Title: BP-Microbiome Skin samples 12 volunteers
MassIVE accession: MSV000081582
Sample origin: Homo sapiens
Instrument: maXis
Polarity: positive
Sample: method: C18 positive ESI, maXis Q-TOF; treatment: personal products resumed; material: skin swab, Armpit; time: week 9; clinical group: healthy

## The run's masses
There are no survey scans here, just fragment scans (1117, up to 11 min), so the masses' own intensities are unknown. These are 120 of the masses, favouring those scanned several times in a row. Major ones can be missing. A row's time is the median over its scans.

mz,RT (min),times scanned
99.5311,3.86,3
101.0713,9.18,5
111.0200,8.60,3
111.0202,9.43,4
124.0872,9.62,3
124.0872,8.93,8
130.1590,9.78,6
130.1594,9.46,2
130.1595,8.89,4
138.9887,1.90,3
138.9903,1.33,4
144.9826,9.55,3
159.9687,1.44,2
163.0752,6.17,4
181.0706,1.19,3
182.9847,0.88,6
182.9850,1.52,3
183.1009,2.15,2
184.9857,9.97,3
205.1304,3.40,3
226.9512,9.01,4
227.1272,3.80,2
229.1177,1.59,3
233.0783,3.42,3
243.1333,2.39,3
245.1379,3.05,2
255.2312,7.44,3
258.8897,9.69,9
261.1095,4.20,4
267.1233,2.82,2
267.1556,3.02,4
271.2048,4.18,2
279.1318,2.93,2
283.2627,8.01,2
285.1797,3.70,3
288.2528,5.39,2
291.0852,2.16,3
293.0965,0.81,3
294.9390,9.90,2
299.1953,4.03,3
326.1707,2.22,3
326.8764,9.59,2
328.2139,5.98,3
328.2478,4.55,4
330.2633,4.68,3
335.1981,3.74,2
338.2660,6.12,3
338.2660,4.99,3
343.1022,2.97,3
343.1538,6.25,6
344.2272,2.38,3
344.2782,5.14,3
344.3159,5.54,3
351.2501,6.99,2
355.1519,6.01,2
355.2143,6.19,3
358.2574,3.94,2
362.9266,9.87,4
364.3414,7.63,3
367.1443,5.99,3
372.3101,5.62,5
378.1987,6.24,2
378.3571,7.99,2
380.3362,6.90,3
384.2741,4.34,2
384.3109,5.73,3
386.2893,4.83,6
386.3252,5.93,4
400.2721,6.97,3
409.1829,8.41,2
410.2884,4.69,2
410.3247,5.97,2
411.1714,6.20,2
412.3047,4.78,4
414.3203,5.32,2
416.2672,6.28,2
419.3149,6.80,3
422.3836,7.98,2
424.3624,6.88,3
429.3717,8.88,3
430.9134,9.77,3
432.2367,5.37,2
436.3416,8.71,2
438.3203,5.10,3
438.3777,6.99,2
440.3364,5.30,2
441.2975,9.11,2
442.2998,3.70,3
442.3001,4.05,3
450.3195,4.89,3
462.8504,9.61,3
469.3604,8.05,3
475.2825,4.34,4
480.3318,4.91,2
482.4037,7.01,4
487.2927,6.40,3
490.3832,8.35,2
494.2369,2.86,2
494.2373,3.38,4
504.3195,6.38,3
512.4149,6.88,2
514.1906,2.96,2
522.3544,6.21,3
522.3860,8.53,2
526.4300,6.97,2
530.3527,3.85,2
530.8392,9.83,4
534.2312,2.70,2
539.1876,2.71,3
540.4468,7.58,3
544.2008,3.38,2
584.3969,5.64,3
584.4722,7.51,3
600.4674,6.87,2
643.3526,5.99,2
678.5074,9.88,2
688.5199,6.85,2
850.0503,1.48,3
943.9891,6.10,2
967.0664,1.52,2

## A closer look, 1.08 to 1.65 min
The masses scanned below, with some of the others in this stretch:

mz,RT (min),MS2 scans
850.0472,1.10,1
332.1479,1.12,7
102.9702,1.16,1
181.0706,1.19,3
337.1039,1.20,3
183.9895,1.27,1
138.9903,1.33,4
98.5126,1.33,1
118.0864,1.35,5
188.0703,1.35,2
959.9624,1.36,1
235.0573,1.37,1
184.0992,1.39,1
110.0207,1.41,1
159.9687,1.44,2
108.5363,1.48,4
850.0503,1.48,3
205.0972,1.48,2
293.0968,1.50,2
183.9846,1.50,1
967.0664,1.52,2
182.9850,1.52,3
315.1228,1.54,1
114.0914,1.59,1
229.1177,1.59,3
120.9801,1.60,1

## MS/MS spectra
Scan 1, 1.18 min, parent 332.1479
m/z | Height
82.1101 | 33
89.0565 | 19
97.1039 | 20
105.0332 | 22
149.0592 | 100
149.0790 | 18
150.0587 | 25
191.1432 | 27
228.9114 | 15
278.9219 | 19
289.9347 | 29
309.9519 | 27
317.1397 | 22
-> Best ion formula, uncertain: C18H22NO5+. A better scan would help confirm this. Some main peaks are unassigned, so the spectrum may be mixed.

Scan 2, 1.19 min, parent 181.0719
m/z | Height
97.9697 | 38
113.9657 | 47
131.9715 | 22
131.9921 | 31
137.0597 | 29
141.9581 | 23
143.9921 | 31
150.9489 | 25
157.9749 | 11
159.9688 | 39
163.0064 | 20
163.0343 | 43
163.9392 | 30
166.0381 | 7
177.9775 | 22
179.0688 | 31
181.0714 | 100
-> Best ion formula, uncertain: C7H9N4O2+. The call may need more than this one scan. Some main peaks are unassigned, so the spectrum may be mixed.

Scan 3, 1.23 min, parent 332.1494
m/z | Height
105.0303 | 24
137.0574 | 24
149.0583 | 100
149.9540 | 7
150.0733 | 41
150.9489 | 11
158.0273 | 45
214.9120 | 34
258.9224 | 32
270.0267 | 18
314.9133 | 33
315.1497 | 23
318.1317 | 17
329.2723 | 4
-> Best ion formula, uncertain: C18H22NO5+. Some main peaks are unassigned, so the spectrum may be mixed.

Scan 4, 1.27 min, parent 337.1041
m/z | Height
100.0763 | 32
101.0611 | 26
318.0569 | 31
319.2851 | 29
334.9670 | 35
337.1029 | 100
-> Best ion formula, uncertain: C18H18NaO5+. This ion alone may not settle the call. Some main peaks are unassigned, so the spectrum may be mixed.

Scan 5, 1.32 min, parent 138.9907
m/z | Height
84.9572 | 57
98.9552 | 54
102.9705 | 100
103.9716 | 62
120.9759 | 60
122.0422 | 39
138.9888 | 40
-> Probably not a sample metabolite as such: calcium adduct ion, CaCH7O5+. (p = 0.79)

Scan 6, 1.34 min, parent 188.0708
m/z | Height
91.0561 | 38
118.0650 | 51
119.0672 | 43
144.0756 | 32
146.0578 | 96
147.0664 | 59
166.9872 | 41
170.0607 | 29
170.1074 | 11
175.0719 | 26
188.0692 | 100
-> The ion is C11H10NO2+. Some main peaks are unassigned, so the spectrum may be mixed.

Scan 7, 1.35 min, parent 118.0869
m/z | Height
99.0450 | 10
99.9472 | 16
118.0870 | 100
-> Best ion formula, uncertain: C5H12NO2+.

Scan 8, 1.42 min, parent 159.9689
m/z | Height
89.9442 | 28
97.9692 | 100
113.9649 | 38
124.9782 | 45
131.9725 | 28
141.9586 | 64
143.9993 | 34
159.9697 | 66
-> Reads as inorganic or metal-containing ion. (p = 0.80)

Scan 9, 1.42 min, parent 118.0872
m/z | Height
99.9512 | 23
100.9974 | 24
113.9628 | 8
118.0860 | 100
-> The ion is C5H12NO2+. A better scan would help confirm this.

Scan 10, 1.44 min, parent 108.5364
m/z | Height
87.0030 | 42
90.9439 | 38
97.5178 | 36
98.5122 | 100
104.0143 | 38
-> Reads as inorganic or metal-containing ion. A better scan would help confirm this. (p = 0.78)

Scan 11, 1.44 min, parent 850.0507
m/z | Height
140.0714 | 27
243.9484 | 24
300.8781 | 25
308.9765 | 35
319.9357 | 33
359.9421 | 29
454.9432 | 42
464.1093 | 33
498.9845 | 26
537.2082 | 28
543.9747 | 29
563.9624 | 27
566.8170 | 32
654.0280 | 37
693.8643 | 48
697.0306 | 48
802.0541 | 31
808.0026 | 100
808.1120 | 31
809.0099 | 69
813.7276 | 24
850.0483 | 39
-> Losses from the precursor: C3H6 to 808.0026. By mass alone: 140.0714 C7H10NO2+.

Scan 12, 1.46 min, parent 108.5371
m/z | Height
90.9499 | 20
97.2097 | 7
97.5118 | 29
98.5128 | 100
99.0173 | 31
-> Reads as inorganic or metal-containing ion. A better scan would help confirm this. (p = 0.74)

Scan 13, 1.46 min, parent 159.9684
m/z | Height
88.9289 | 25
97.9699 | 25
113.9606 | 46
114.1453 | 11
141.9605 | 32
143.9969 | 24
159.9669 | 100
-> Reads as inorganic or metal-containing ion. A better scan would help confirm this. (p = 0.78)

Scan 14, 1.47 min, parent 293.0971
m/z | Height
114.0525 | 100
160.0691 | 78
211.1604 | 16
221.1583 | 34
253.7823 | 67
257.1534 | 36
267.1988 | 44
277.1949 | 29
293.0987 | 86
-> The ion is C10H17N2O8+. A better scan would help confirm this.

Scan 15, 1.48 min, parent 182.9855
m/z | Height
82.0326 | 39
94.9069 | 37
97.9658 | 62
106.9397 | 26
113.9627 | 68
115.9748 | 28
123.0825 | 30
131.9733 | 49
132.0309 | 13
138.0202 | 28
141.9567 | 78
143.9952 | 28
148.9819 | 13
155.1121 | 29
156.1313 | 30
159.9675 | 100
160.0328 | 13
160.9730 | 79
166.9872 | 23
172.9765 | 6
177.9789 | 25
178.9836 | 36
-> Reads as inorganic or metal-containing ion. A better scan would help confirm this. (p = 0.78)

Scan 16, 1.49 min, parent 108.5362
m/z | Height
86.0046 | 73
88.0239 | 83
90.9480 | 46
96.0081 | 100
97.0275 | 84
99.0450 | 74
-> Reads as inorganic or metal-containing ion. A better scan would help confirm this. (p = 0.74)

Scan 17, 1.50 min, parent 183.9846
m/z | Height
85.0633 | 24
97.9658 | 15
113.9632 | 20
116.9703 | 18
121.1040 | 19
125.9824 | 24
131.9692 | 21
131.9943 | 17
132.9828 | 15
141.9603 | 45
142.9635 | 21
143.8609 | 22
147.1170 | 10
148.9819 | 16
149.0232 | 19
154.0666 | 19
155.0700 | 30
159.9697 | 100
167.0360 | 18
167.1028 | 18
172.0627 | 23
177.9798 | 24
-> Reads as inorganic or metal-containing ion. A better scan would help confirm this. (p = 0.78)

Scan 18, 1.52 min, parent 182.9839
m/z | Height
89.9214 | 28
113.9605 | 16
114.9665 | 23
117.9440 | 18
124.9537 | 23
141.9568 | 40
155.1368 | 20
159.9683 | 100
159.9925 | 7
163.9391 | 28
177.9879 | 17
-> Reads as inorganic or metal-containing ion. A better scan would help confirm this. (p = 0.75)

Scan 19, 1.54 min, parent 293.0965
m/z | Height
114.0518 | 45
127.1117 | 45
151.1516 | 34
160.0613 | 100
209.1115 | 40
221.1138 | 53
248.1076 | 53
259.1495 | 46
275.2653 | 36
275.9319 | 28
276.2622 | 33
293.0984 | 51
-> Tentatively EDTA, O=C(O)CN(CCN(CC(=O)O)CC(=O)O)CC(=O)O (C10H16N2O8, [M+H]+).

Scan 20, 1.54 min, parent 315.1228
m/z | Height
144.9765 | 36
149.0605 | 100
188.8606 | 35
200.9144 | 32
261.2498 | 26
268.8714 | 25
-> Best ion formula, uncertain: C18H19O5+. This ion alone may not settle the call. Some main peaks are unassigned, so the spectrum may be mixed.

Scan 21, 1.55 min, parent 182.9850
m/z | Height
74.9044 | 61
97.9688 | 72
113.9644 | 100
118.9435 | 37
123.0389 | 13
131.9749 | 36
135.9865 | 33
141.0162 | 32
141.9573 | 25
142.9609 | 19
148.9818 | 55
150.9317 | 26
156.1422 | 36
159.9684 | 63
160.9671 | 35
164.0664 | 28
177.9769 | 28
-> Reads as inorganic or metal-containing ion. A better scan would help confirm this. (p = 0.78)

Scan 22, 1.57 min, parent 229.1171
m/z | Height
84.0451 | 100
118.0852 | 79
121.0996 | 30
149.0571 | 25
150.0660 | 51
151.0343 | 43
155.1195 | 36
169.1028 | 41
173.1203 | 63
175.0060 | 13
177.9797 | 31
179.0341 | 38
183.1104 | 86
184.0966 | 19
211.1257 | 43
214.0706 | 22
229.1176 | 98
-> The ion is C10H17N2O4+. A better scan would help confirm this.

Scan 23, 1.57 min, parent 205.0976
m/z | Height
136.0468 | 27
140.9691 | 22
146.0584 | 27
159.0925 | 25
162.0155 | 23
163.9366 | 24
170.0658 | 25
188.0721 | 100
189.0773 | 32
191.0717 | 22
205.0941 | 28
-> Likely formula C11H12N2O2 ([M+H]+, ion C11H13N2O2+).

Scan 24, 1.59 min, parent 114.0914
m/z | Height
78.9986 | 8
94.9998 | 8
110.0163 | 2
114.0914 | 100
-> The ion is C6H12NO+.

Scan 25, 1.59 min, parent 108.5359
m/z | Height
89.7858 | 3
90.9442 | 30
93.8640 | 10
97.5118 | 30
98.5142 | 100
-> Reads as inorganic or metal-containing ion. A better scan would help confirm this. (p = 0.76)

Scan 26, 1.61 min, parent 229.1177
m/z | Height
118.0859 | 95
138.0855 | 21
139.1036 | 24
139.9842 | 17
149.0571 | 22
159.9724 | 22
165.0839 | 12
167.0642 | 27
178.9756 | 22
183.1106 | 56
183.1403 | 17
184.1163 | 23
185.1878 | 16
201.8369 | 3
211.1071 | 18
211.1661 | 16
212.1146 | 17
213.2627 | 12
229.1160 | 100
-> The ion is C10H17N2O4+. A better scan would help confirm this.

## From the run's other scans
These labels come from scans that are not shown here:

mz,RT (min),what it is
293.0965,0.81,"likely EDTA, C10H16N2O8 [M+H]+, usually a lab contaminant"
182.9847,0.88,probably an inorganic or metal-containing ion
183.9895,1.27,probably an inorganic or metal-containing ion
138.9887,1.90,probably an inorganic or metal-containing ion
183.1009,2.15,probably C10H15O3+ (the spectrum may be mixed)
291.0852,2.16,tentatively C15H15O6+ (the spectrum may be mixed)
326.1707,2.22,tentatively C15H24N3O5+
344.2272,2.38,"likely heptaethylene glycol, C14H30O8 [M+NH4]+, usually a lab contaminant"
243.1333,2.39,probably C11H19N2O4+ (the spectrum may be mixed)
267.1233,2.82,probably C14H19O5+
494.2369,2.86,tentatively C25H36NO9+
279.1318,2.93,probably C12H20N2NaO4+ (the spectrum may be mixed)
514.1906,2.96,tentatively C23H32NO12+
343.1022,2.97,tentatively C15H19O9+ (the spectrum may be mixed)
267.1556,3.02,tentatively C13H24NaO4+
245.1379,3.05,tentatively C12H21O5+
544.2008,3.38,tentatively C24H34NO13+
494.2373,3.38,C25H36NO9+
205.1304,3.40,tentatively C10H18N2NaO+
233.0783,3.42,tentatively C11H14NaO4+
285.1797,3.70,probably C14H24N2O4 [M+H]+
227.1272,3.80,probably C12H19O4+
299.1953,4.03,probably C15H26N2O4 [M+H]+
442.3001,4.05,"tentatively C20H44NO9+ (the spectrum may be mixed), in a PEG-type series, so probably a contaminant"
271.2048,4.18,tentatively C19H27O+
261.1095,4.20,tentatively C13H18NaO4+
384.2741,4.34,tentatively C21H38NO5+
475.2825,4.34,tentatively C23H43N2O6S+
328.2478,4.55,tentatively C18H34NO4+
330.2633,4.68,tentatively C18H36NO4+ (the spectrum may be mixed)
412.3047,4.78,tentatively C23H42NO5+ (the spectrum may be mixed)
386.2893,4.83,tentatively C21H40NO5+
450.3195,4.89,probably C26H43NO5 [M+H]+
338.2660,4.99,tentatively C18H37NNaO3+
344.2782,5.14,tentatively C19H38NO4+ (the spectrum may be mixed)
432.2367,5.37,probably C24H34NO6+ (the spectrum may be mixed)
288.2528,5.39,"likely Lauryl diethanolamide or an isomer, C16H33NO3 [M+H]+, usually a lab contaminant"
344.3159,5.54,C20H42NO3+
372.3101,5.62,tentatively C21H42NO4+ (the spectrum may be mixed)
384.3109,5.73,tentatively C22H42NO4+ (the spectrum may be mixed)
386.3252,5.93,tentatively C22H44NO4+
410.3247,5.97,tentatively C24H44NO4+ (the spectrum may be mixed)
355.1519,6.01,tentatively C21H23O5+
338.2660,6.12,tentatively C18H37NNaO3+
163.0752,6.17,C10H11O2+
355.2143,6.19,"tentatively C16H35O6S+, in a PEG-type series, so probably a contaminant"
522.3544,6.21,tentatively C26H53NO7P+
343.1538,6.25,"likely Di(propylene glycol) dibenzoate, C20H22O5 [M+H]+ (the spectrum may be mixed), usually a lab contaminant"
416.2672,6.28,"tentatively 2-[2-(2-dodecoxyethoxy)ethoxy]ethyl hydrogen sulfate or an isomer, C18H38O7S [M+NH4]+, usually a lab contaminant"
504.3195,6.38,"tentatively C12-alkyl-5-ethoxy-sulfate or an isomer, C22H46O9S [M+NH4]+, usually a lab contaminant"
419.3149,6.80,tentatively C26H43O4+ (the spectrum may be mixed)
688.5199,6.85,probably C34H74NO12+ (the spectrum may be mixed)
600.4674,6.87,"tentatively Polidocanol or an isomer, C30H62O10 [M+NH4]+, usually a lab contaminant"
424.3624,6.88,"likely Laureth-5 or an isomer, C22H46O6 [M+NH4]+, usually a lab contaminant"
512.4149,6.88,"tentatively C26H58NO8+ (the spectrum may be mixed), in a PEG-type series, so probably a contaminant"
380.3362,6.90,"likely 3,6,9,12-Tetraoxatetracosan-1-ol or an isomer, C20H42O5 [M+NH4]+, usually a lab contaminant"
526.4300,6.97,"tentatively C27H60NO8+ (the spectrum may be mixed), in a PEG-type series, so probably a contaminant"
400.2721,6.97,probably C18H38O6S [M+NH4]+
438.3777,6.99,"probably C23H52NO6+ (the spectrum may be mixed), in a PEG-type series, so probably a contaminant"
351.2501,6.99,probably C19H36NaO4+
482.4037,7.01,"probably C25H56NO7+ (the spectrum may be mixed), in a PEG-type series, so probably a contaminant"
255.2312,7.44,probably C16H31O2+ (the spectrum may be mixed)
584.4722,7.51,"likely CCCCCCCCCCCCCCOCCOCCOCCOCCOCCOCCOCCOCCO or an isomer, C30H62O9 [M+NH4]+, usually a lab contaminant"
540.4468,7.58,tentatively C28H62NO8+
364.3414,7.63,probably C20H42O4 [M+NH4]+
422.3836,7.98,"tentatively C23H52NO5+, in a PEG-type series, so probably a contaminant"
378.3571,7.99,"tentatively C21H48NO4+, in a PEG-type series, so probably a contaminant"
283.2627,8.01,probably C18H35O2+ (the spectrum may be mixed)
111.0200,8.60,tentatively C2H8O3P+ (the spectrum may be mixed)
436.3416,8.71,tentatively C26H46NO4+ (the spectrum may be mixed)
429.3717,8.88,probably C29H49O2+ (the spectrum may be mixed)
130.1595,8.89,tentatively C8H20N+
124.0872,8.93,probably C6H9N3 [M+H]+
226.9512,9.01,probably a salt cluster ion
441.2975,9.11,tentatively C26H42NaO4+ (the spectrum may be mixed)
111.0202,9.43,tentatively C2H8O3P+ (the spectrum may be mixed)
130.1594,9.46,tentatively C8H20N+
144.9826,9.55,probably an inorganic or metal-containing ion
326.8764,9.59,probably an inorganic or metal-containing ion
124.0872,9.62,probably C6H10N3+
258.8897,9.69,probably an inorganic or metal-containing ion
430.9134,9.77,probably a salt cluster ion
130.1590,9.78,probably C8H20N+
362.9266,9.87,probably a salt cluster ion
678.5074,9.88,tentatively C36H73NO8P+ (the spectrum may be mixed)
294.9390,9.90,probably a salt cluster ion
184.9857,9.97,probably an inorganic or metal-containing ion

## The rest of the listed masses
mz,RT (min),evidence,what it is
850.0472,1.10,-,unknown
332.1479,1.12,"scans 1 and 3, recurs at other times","tentatively C18H22NO5+ (the spectrum may be mixed) (perhaps background, or a peak's tail)"
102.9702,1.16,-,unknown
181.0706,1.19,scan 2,tentatively C7H9N4O2+ (the spectrum may be mixed)
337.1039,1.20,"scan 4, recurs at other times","tentatively C18H18NaO5+ (the spectrum may be mixed) (perhaps background, or a peak's tail)"
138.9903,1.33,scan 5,probably a calcium adduct ion
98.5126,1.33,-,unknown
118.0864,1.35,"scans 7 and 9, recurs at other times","tentatively C5H12NO2+ (perhaps background, or a peak's tail)"
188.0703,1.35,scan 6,probably C11H10NO2+ (the spectrum may be mixed)
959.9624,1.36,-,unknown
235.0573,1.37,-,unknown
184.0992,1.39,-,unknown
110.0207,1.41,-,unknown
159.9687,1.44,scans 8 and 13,probably an inorganic or metal-containing ion
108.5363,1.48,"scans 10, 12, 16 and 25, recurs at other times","probably an inorganic or metal-containing ion (perhaps background, or a peak's tail)"
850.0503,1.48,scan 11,unknown
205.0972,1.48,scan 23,probably C11H12N2O2 [M+H]+
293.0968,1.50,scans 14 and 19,"tentatively EDTA, C10H16N2O8 [M+H]+, usually a lab contaminant"
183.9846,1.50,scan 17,probably an inorganic or metal-containing ion
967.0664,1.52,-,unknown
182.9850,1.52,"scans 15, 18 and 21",probably an inorganic or metal-containing ion
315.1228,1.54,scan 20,tentatively C18H19O5+ (the spectrum may be mixed)
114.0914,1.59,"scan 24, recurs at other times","probably C6H12NO+ (perhaps background, or a peak's tail)"
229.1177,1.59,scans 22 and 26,probably C10H17N2O4+
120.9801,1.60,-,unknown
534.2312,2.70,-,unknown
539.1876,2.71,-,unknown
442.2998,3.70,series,"likely a PEG-type polymer or detergent, in a series 44.026 Da apart in neutral mass"
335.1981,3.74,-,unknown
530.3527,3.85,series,"likely a PEG-type polymer or detergent, in a series 44.026 Da apart in neutral mass"
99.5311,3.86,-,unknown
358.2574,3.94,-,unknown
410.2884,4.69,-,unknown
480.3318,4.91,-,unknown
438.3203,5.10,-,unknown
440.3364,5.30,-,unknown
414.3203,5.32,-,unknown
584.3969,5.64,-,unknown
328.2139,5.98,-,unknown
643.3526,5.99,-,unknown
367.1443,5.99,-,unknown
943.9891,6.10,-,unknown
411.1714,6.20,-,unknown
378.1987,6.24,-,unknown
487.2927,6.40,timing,"probably [M+H]+ of the molecule that gives 504.3195 (tentatively C12-alkyl-5-ethoxy-sulfate or an isomer), usually a lab contaminant"
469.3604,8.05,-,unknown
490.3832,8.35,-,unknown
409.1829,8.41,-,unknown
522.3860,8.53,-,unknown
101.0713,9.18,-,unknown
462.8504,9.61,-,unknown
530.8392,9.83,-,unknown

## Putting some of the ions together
- At 6.38 min, 2 masses probably come from one molecule, tentatively C12-alkyl-5-ethoxy-sulfate or an isomer (C22H46O9S), usually a lab contaminant: 504.3195 [M+NH4]+ and 487.2927 [M+H]+.